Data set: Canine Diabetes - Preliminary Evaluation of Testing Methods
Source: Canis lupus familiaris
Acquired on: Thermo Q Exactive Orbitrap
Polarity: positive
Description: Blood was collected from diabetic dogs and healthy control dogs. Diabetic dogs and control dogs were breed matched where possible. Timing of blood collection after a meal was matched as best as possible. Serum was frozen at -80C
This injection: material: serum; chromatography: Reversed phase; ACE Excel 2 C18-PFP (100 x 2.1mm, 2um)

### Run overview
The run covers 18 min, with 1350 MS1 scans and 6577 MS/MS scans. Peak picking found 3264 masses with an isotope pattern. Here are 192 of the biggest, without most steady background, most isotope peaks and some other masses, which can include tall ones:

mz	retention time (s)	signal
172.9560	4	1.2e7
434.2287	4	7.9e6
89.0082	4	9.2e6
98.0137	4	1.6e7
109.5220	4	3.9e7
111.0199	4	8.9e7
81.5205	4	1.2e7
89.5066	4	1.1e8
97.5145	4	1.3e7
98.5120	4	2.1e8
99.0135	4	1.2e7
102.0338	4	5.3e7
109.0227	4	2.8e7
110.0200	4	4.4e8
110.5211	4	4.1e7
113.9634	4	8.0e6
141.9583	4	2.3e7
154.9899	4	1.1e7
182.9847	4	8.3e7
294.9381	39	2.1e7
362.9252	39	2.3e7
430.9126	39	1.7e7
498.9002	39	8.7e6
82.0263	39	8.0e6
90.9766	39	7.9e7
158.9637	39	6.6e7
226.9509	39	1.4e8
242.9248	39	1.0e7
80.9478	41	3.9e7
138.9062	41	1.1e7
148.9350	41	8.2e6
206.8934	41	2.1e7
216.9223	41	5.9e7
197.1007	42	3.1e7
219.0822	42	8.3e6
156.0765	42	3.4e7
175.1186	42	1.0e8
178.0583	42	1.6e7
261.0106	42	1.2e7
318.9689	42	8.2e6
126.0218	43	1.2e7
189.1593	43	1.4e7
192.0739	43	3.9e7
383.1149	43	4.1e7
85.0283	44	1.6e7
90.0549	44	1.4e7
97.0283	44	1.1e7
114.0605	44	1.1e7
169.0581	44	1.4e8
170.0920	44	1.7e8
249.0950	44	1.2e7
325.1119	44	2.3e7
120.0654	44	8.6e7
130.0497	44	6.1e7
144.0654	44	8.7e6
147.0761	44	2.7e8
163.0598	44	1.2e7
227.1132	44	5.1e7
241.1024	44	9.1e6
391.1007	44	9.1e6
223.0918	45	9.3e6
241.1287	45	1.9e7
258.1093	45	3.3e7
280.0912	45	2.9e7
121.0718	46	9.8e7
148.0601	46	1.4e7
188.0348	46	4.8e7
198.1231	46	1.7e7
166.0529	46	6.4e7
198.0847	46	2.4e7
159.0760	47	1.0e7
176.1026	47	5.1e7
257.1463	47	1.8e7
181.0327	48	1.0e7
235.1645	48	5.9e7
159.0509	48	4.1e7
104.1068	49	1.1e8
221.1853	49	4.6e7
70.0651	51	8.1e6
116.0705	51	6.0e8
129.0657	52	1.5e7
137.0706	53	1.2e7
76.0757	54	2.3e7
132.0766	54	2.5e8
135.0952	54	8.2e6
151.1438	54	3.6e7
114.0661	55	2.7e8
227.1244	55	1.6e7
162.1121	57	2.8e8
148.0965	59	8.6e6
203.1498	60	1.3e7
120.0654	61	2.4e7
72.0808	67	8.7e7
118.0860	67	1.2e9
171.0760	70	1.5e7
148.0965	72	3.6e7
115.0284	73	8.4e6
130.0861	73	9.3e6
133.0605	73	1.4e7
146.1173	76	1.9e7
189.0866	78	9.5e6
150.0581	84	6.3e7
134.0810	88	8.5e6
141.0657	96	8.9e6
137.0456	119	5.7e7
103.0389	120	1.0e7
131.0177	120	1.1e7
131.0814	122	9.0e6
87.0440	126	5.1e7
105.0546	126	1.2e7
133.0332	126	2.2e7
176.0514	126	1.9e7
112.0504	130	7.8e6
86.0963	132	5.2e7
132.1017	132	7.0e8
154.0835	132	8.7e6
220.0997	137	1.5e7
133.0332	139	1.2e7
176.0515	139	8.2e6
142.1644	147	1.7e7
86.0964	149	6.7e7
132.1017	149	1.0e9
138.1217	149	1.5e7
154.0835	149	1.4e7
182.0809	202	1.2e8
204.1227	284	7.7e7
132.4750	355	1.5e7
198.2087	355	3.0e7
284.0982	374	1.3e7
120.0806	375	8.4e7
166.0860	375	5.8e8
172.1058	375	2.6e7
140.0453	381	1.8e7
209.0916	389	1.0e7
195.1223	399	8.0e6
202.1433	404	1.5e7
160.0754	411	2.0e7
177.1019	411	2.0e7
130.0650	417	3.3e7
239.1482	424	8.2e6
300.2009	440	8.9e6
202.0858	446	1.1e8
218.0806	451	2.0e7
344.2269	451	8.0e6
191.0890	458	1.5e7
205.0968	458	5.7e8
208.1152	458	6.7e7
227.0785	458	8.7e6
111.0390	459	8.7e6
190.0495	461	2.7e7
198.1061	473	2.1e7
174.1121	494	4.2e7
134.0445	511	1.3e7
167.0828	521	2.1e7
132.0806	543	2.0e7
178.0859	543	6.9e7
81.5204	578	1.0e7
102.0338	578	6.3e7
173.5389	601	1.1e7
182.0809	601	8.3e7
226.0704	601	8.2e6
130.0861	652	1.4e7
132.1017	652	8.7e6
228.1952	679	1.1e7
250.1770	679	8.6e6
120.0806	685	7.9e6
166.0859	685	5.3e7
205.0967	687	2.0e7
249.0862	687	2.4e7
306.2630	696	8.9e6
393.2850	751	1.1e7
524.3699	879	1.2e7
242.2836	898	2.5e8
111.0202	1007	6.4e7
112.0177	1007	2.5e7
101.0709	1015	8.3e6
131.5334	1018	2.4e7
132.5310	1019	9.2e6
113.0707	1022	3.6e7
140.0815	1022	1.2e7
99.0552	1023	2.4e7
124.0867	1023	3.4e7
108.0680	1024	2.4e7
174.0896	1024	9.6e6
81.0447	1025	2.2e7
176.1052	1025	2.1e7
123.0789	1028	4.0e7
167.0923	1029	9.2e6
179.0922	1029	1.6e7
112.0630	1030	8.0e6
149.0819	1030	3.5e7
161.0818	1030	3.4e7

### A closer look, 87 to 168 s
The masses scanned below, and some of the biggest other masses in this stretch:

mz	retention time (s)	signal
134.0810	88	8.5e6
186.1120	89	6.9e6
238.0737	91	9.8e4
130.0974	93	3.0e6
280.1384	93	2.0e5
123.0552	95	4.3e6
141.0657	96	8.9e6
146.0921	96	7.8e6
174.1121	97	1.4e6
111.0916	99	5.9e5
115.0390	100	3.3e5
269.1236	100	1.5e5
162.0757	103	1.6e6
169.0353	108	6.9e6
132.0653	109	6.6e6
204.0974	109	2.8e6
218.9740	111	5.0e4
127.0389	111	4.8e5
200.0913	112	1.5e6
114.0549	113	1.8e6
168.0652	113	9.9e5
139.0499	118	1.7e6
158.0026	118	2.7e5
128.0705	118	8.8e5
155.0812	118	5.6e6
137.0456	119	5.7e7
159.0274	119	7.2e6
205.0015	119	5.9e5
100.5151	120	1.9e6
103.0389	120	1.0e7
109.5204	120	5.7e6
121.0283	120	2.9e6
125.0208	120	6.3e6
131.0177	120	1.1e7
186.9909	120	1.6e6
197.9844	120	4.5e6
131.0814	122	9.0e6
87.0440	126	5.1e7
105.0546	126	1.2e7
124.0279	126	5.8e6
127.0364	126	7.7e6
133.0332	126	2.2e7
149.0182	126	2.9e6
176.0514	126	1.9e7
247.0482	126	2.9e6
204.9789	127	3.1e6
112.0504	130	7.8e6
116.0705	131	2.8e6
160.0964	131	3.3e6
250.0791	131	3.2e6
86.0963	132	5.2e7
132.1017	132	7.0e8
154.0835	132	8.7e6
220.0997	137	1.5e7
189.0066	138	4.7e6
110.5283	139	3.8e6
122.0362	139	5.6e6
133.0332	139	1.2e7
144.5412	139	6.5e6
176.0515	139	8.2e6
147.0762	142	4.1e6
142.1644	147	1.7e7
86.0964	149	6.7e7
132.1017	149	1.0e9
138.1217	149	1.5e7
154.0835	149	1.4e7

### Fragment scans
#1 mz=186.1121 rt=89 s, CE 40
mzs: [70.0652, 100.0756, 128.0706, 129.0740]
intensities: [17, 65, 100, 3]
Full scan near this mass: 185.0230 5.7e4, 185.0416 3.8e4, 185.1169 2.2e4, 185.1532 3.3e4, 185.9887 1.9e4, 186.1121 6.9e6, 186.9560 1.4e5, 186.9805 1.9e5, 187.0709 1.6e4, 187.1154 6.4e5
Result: The ion is C9H16NO3+. Likely class: Carboxylic acids and derivatives.
Annotated peaks: 70.0652 C4H8N+ (C5H8O3 lost); 100.0756 C5H10NO+ (C4H6O2 lost); 128.0706 C6H10NO2+ (C3H6O lost)

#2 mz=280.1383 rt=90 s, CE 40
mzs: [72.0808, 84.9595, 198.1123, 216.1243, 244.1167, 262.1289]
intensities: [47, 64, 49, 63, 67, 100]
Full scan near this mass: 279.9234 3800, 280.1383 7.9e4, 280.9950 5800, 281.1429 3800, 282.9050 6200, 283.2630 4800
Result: Ion C11H22NO7+, likely [M+H]+ of C11H21NO7; structure open. Likely class: Carboxylic acids and derivatives.
Ranked candidates for C11H21NO7 [M+H]+: CC(C)C(NCC(=O)C(O)C(O)C(O)CO)C(=O)O (0.09); N-(1-Deoxy-1-fructosyl)valine, CC(C)C(NCC1(O)OC(CO)C(O)C1O)C(=O)O (0.08); N-(1-deoxy-fructopyranos-1-yl)-valine betaine, CC(C)C(NCC1(O)OCC(O)C(O)C1O)C(=O)O (0.06); other (0.77)
Annotated peaks: 72.0808 C4H10N+; 198.1123 C10H16NO3+; 262.1289 C11H20NO6+ (H2O lost)

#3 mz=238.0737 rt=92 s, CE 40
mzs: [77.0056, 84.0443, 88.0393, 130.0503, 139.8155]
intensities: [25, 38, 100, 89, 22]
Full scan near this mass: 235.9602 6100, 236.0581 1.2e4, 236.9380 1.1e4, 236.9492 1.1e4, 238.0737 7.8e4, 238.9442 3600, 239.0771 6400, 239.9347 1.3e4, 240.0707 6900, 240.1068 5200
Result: The ion is C8H16NO5S+. Likely class: Carboxylic acids and derivatives.
Ranked candidates for C8H15NO5S [M+H]+: CC(=O)NC(CS(=O)CCCO)C(=O)O (in silico) (0.14); 2-acetamido-3-(2-methoxyethylsulfinyl)propanoic acid, COCCS(=O)CC(NC(C)=O)C(=O)O (0.06); CC(=O)NC(CS(=O)CC(C)O)C(=O)O (in silico) (0.05); other (0.75)
Annotated peaks: 77.0056 C2H5OS+ (C6H11NO4 lost); 84.0443 C4H6NO+ (C4H10O4S lost); 88.0393 C3H6NO2+ (C5H10O3S lost); 130.0503 C5H8NO3+ (C3H8O2S lost)

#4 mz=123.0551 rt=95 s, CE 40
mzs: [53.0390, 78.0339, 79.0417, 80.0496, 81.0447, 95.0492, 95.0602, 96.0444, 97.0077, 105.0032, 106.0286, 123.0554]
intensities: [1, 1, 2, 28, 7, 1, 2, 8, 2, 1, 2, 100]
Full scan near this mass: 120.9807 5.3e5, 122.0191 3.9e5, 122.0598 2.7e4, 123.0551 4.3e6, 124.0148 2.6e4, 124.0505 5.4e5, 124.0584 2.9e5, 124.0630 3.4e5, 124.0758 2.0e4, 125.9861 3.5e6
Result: Formula C6H6N2O, ion [M+H]+. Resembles Nicotinamide (NC(=O)c1cccnc1) but not peak for peak; possibly an isomer. The spectrum does not separate it from Isonicotinamide (NC(=O)c1ccncc1).
Annotated peaks: 53.0390 C4H5+ (C2H2N2O lost); 78.0339 C5H4N+ (CH3NO lost); 80.0496 C5H6N+ (HNCO lost); 95.0602 C5H7N2+ (CO lost); 96.0444 C5H6NO+ (HCN lost); 106.0286 C6H4NO+ (NH3 lost); 123.0554 C6H7N2O+ precursor

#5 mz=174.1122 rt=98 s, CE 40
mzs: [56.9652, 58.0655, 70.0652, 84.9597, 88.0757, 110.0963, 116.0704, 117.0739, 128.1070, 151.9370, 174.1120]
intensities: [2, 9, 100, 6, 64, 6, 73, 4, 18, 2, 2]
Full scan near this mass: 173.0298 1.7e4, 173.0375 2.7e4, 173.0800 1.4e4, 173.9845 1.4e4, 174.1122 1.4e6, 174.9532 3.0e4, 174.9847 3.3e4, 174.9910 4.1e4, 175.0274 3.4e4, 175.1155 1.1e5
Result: Ion C8H16NO3+, likely [M+H]+ of C8H15NO3; structure open. Likely class: Carboxylic acids and derivatives.
Annotated peaks: 58.0655 C3H8N+ (C5H8O3 lost); 70.0652 C4H8N+ (C4H8O3 lost); 88.0757 C4H10NO+ (C4H6O2 lost); 110.0963 C7H12N+ (CH2O2 + H2O lost); 116.0704 C5H10NO2+ (C3H6O lost); 128.1070 C7H14NO+ (CH2O2 lost); 174.1120 C8H16NO3+ precursor

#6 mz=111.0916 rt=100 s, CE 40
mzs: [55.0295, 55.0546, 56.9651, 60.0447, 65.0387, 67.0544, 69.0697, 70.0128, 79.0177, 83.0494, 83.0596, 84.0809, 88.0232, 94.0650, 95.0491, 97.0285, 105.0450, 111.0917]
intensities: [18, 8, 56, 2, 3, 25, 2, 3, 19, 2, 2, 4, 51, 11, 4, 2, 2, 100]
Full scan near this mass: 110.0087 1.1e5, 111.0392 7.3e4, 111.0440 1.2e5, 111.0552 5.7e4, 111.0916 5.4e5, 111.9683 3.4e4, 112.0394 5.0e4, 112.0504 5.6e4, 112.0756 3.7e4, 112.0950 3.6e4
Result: Best ion formula, uncertain: C6H11N2+.

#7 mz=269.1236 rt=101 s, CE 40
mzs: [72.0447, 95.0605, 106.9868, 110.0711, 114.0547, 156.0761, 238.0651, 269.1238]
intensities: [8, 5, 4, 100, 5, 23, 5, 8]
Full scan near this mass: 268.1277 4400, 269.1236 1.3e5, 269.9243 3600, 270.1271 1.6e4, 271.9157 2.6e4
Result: Best structure, with high confidence: N-Acetyl-L-carnosine, CC(=O)NCCC(=O)NC(Cc1cnc[nH]1)C(=O)O (C11H16N4O4, [M+H]+).
Ranked candidates for C11H16N4O4 [M+H]+: N-Acetyl-L-carnosine, CC(=O)NCCC(=O)NC(Cc1cnc[nH]1)C(=O)O (0.90); other (0.10)
Annotated peaks: 72.0447 C3H6NO+ (C8H11N3O3 lost); 95.0605 C5H7N2+ (C6H10N2O4 lost); 110.0711 C5H8N3+ histidine immonium; 114.0547 C5H8NO2+ (C6H9N3O2 lost); 156.0761 C6H10N3O2+ (C5H7NO2 lost); 269.1238 C11H17N4O4+ precursor

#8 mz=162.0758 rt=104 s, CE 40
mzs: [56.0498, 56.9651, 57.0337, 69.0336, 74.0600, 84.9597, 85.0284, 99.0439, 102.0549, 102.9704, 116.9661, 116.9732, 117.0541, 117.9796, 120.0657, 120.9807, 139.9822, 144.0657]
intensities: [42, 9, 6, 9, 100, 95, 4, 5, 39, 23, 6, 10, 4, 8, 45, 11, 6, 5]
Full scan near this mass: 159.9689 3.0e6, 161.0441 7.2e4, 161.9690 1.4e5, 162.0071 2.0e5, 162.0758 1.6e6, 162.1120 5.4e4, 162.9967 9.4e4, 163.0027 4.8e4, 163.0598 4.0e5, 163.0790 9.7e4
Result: Ion C6H12NO4+, likely [M+H]+ of C6H11NO4; structure open. Likely class: Carboxylic acids and derivatives.
Ranked candidates for C6H11NO4 [M+H]+: N-acetyl-threonine, CC(=O)NC(C(=O)O)C(C)O (0.11); other (0.89)
Annotated peaks: 56.0498 C3H6N+ (C3H6O4 lost); 57.0337 C3H5O+ (C3H7NO3 lost); 69.0336 C4H5O+ (C2H7NO3 lost); 74.0600 C3H8NO+ (C3H4O3 lost); 85.0284 C4H5O2+ (C2H7NO2 lost); 99.0439 C5H7O2+ (CH5NO2 lost); 102.0549 C4H8NO2+ (C2H4O2 lost); 117.0541 C5H9O3+ (CH3NO lost); 120.0657 C4H10NO3+ (C2H2O lost); 144.0657 C6H10NO3+ (H2O lost)

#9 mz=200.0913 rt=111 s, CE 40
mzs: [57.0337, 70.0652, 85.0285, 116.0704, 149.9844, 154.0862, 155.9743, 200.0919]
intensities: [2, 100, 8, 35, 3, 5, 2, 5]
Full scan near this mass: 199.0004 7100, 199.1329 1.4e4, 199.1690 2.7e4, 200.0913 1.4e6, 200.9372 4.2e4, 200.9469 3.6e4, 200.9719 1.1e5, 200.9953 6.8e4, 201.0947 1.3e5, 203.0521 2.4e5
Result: Ion C9H14NO4+, likely [M+H]+ of C9H13NO4; structure open. Likely class: Carboxylic acids and derivatives.
Ranked candidates for C9H13NO4 [M+H]+: 1-(4-oxobutanoyl)pyrrolidine-2-carboxylic acid, O=CCCC(=O)N1CCCC1C(=O)O (0.18); 1-(3-oxobutanoyl)pyrrolidine-2-carboxylic acid, CC(=O)CC(=O)N1CCCC1C(=O)O (in silico) (0.03); other (0.79)
Annotated peaks: 70.0652 C4H8N+ (C5H6O4 lost); 85.0285 C4H5O2+ (C5H9NO2 lost); 116.0704 C5H10NO2+ (C4H4O2 lost); 154.0862 C8H12NO2+ (CH2O2 lost); 200.0919 C9H14NO4+ precursor

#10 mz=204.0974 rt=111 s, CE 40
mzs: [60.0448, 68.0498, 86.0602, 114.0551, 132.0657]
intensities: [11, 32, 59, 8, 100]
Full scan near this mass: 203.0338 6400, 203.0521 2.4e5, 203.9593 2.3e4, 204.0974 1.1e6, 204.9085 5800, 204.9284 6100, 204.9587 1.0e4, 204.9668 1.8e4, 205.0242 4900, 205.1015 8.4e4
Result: The ion is C7H14N3O4+. Likely class: Carboxylic acids and derivatives.
Annotated peaks: 60.0448 C2H6NO+ (C5H8N2O3 lost); 68.0498 C4H6N+ (C3H8N2O4 lost); 86.0602 C4H8NO+ (C3H6N2O3 lost); 114.0551 C5H8NO2+ (C2H6N2O2 lost); 132.0657 C5H10NO3+ (C2H4N2O lost)

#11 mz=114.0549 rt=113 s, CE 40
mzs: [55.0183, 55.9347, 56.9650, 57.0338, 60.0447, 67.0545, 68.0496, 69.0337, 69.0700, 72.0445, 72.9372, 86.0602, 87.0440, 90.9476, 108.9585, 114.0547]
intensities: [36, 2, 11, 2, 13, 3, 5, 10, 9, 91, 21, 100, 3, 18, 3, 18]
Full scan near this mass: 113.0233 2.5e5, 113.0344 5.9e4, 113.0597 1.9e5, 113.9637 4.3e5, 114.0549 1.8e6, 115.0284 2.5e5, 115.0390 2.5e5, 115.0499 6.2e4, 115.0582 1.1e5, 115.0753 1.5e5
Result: The ion is C5H8NO2+.
Annotated peaks: 55.0183 C3H3O+ (C2H5NO lost); 60.0447 C2H6NO+ (C3H2O lost); 68.0496 C4H6N+ (CH2O2 lost); 69.0337 C4H5O+ (CH3NO lost); 72.0445 C3H6NO+ (C2H2O lost); 86.0602 C4H8NO+ (CO lost); 114.0547 C5H8NO2+ precursor

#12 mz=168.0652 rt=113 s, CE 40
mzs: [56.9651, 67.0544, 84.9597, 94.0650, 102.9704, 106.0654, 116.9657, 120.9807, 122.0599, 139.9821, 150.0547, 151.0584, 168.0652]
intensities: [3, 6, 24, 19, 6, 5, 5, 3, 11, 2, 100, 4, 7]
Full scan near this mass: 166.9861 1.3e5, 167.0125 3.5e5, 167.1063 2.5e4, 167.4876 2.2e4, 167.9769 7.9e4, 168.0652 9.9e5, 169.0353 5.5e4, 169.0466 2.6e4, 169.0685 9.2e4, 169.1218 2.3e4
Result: Ion C8H10NO3+, likely [M+H]+ of C8H9NO3; structure open.
Ranked candidates for C8H9NO3 [M+H]+: Pyridoxal, Cc1ncc(CO)c(C=O)c1O (0.15); other (0.85)
Annotated peaks: 67.0544 C5H7+ (C3H3NO3 lost); 94.0650 C6H8N+ (C2H2O3 lost); 106.0654 C7H8N+ (CH2O3 lost); 122.0599 C7H8NO+ (CH2O2 lost); 150.0547 C8H8NO2+ (H2O lost); 168.0652 C8H10NO3+ precursor

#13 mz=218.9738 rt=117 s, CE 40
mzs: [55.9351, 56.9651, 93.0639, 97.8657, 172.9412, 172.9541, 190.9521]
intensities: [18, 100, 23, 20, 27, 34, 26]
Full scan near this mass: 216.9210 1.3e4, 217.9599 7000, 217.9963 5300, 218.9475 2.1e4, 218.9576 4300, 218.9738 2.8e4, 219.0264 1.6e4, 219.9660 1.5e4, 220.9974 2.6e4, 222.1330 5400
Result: Likely inorganic or metal-containing ion. The spectrum may be mixed.

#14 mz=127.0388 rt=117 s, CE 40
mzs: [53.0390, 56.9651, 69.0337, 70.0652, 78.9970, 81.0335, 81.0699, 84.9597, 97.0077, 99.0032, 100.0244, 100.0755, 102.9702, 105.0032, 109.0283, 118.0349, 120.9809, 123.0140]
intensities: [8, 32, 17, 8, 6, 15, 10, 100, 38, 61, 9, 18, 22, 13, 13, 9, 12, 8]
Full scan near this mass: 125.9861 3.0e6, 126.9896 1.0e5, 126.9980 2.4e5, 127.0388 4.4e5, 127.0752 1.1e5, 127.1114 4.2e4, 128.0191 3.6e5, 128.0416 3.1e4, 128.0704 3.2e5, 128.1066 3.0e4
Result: Best ion formula, uncertain: C6H7O3+. Another ion of the same compound would help confirm this. Much of the strong signal is not assigned to this ion. The spectrum may be mixed.

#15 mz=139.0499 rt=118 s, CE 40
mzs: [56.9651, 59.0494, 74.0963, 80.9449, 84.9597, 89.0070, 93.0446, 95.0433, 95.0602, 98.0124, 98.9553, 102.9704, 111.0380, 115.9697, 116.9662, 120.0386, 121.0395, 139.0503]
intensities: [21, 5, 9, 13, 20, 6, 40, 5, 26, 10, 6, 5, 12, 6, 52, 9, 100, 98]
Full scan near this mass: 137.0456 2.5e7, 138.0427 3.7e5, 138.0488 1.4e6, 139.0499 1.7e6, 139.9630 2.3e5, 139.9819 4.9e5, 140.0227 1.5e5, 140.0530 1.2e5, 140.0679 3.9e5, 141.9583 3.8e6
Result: Tentatively Urocanic acid, O=C(O)C=Cc1cnc[nH]1 (C6H6N2O2, [M+H]+). The call may need more than this one scan.
Ranked candidates for C6H6N2O2 [M+H]+: Urocanic acid, O=C(O)C=Cc1cnc[nH]1 (0.63); 2-(1H-pyrimidin-6-ylidene)acetic acid, O=C(O)C=C1C=CN=CN1 (0.03); other (0.34)
Annotated peaks: 93.0446 C5H5N2+ (CH2O2 lost); 95.0602 C5H7N2+ (CO2 lost); 121.0395 C6H5N2O+ (H2O lost)

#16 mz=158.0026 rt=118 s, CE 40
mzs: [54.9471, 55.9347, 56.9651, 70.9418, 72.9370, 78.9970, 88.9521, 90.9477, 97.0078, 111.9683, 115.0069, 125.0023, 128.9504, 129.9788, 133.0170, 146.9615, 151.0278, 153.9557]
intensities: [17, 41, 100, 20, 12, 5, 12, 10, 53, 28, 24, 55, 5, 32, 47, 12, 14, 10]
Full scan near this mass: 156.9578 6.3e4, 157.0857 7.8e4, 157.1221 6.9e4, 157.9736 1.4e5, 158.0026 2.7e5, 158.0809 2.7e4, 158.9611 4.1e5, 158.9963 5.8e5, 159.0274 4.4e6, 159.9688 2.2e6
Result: Likely inorganic or metal-containing ion. This scan alone may not settle the call.

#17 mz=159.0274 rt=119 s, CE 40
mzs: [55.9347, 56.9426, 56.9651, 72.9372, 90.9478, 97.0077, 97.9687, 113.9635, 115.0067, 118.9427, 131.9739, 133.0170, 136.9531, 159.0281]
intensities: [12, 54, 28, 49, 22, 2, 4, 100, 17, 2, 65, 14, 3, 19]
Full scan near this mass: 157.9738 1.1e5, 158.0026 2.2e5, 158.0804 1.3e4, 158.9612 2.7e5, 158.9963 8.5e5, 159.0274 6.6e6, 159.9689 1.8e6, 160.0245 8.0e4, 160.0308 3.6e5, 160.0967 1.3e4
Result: Likely inorganic or metal-containing ion.

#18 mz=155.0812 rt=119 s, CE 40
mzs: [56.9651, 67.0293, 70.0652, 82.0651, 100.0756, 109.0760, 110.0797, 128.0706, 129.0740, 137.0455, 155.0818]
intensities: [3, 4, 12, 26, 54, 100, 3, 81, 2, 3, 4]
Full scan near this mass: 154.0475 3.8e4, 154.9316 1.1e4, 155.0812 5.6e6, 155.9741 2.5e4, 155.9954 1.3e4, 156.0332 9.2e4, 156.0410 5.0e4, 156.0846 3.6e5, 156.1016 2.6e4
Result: Likely 1-(cyanomethyl)pyrrolidine-2-carboxylic acid, N#CCN1CCCC1C(=O)O (C7H10N2O2, [M+H]+). Likely class: Carboxylic acids and derivatives.
Ranked candidates for C7H10N2O2 [M+H]+: 1-(cyanomethyl)pyrrolidine-2-carboxylic acid, N#CCN1CCCC1C(=O)O (0.72); other (0.28)
Annotated peaks: 70.0652 C4H8N+ pyrrolinium (proline/pyrrolidine immonium); 82.0651 C5H8N+ (C2H3NO2 lost); 100.0756 C5H10NO+ (C2HNO lost); 109.0760 C6H9N2+ (CH2O2 lost); 128.0706 C6H10NO2+ (HCN lost); 155.0818 C7H11N2O2+ precursor

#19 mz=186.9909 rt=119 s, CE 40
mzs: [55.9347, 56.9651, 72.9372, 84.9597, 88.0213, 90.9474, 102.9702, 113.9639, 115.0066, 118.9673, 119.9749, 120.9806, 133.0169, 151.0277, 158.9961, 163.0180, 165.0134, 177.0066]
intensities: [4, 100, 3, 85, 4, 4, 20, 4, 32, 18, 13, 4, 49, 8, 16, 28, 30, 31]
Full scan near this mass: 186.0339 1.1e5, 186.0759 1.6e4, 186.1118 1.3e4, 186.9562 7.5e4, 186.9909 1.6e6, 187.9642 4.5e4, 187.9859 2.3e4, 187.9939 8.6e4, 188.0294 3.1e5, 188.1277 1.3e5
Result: Likely inorganic or metal-containing ion.

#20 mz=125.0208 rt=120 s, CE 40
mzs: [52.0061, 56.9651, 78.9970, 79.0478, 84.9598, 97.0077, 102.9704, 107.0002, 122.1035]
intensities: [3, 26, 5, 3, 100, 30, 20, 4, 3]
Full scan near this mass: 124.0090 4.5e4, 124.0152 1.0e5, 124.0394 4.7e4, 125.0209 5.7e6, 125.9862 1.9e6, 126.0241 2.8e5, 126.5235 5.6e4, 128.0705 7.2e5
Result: Likely inorganic or metal-containing ion.

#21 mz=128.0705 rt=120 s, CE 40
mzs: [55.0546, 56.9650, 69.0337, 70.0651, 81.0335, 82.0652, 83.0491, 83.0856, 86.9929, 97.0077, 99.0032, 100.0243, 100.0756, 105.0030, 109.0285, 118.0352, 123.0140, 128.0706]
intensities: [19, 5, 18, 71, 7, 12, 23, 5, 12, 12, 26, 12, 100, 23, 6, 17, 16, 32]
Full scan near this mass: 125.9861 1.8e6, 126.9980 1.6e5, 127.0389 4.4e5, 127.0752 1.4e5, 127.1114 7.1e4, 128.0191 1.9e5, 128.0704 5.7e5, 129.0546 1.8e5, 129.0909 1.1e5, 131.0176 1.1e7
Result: Appears at about the same time as scan 18, which has this ion among its fragments, so it may be a piece broken off in the ion source. Without that clue: Best ion formula, uncertain: C6H10NO2+. Possibly formed in the source.
Annotated peaks: 55.0546 C4H7+ (C2H3NO2 lost); 69.0337 C4H5O+ (C2H5NO lost); 70.0651 C4H8N+ (C2H2O2 lost); 81.0335 C5H5O+ (CH5NO lost); 82.0652 C5H8N+ (CH2O2 lost); 83.0491 C5H7O+ (CH3NO lost); 100.0756 C5H10NO+ (CO lost); 128.0706 C6H10NO2+ precursor

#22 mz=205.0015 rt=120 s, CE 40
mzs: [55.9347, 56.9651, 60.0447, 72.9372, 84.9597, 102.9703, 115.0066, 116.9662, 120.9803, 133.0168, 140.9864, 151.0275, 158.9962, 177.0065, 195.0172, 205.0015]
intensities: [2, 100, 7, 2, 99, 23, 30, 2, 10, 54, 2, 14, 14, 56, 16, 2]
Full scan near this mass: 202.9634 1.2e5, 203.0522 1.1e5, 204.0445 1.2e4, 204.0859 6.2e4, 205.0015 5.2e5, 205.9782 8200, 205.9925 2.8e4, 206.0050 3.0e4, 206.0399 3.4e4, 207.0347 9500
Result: Reads as calcium adduct ion (CaC5H9O6+).

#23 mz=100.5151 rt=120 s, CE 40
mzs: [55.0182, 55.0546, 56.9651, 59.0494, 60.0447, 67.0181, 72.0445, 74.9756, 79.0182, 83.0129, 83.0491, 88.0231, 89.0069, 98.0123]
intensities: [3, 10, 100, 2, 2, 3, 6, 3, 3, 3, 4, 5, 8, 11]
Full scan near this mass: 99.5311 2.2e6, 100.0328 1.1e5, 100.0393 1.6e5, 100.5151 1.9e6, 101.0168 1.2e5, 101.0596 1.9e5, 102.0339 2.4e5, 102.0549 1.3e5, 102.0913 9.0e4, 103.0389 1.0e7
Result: Unknown.

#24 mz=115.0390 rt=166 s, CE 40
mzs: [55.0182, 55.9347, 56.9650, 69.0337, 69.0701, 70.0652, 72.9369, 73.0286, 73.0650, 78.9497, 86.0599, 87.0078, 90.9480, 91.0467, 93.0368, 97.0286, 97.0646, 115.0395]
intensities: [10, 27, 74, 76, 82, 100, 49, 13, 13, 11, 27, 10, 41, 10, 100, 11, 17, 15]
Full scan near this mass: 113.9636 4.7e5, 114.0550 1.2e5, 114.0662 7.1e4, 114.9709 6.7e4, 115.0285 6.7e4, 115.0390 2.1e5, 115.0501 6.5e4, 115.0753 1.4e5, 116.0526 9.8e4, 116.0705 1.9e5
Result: Losses from the precursor: CH2O2 to 69.0337. The spectrum may be mixed.

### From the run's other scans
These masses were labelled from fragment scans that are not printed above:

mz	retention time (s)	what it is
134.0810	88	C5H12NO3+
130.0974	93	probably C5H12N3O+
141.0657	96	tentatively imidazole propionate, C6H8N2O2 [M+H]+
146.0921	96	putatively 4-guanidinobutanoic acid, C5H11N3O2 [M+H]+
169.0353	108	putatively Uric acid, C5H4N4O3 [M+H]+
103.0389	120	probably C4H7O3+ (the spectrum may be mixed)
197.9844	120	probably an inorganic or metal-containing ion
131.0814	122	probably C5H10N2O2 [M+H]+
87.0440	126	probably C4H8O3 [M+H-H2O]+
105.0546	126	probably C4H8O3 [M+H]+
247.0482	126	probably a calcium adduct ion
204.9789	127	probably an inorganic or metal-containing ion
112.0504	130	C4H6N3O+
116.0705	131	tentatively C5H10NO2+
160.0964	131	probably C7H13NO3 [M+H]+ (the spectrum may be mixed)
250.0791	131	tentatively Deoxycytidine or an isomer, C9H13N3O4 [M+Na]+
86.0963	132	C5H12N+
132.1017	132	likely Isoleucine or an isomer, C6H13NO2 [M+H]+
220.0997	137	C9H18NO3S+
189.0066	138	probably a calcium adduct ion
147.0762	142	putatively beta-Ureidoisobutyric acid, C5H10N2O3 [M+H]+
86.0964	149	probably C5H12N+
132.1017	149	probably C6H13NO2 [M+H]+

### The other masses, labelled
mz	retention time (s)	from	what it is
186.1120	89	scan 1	C9H16NO3+
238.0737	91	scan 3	C8H16NO5S+
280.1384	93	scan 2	probably C11H21NO7 [M+H]+
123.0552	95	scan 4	tentatively Nicotinamide or an isomer, C6H6N2O [M+H]+
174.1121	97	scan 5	probably C8H15NO3 [M+H]+
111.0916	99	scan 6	tentatively C6H11N2+
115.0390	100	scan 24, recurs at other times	not assigned (perhaps background, or a peak's tail)
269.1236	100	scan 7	N-Acetyl-L-carnosine, C11H16N4O4 [M+H]+
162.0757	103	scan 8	probably C6H11NO4 [M+H]+
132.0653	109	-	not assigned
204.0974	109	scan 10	C7H14N3O4+
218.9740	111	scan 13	probably an inorganic or metal-containing ion
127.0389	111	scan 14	tentatively C6H7O3+ (the spectrum may be mixed)
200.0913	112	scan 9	probably C9H13NO4 [M+H]+
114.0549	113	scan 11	C5H8NO2+
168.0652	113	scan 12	probably C8H9NO3 [M+H]+
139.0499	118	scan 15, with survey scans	probably an isotope peak of 137.0456, and not the ion that its scan alone suggests
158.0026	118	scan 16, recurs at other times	probably an inorganic or metal-containing ion (perhaps background, or a peak's tail)
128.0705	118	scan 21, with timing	C6H10NO2+, probably an in-source fragment of the molecule that gives 155.0812 (likely 1-(cyanomethyl)pyrrolidine-2-carboxylic acid)
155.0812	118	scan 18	likely 1-(cyanomethyl)pyrrolidine-2-carboxylic acid, C7H10N2O2 [M+H]+
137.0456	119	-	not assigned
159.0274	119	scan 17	probably an inorganic or metal-containing ion
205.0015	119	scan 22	probably a calcium adduct ion
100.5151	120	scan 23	not assigned
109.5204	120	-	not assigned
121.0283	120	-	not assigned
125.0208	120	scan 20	probably an inorganic or metal-containing ion
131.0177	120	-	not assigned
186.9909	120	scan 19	probably an inorganic or metal-containing ion
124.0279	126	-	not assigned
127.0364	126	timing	probably [M+Na]+ of the molecule that gives 105.0546 (C4H8O3)
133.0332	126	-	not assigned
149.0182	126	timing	probably [M+2Na-H]+ of the molecule that gives 105.0546 (C4H8O3)
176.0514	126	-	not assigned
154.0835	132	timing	probably [M+Na]+ of the molecule that gives 132.1017 (likely Isoleucine or an isomer)
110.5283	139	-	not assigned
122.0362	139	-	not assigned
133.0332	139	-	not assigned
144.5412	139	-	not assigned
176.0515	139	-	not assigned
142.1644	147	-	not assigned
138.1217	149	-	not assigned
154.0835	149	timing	probably [M+Na]+ of the molecule that gives 132.1017 (C6H13NO2)

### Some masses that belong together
- At 118 s, 2 masses probably come from one molecule, likely 1-(cyanomethyl)pyrrolidine-2-carboxylic acid (C7H10N2O2): 155.0812 [M+H]+ and 128.0705 fragment.
- At 126 s, 3 masses probably come from one molecule, C4H8O3: 105.0546 [M+H]+, 127.0364 [M+Na]+ and 149.0182 [M+2Na-H]+.
- At 132 s, 2 masses probably come from one molecule, likely Isoleucine or an isomer (C6H13NO2): 132.1017 [M+H]+ and 154.0835 [M+Na]+.
- At 149 s, 2 masses probably come from one molecule, C6H13NO2: 132.1017 [M+H]+ and 154.0835 [M+Na]+.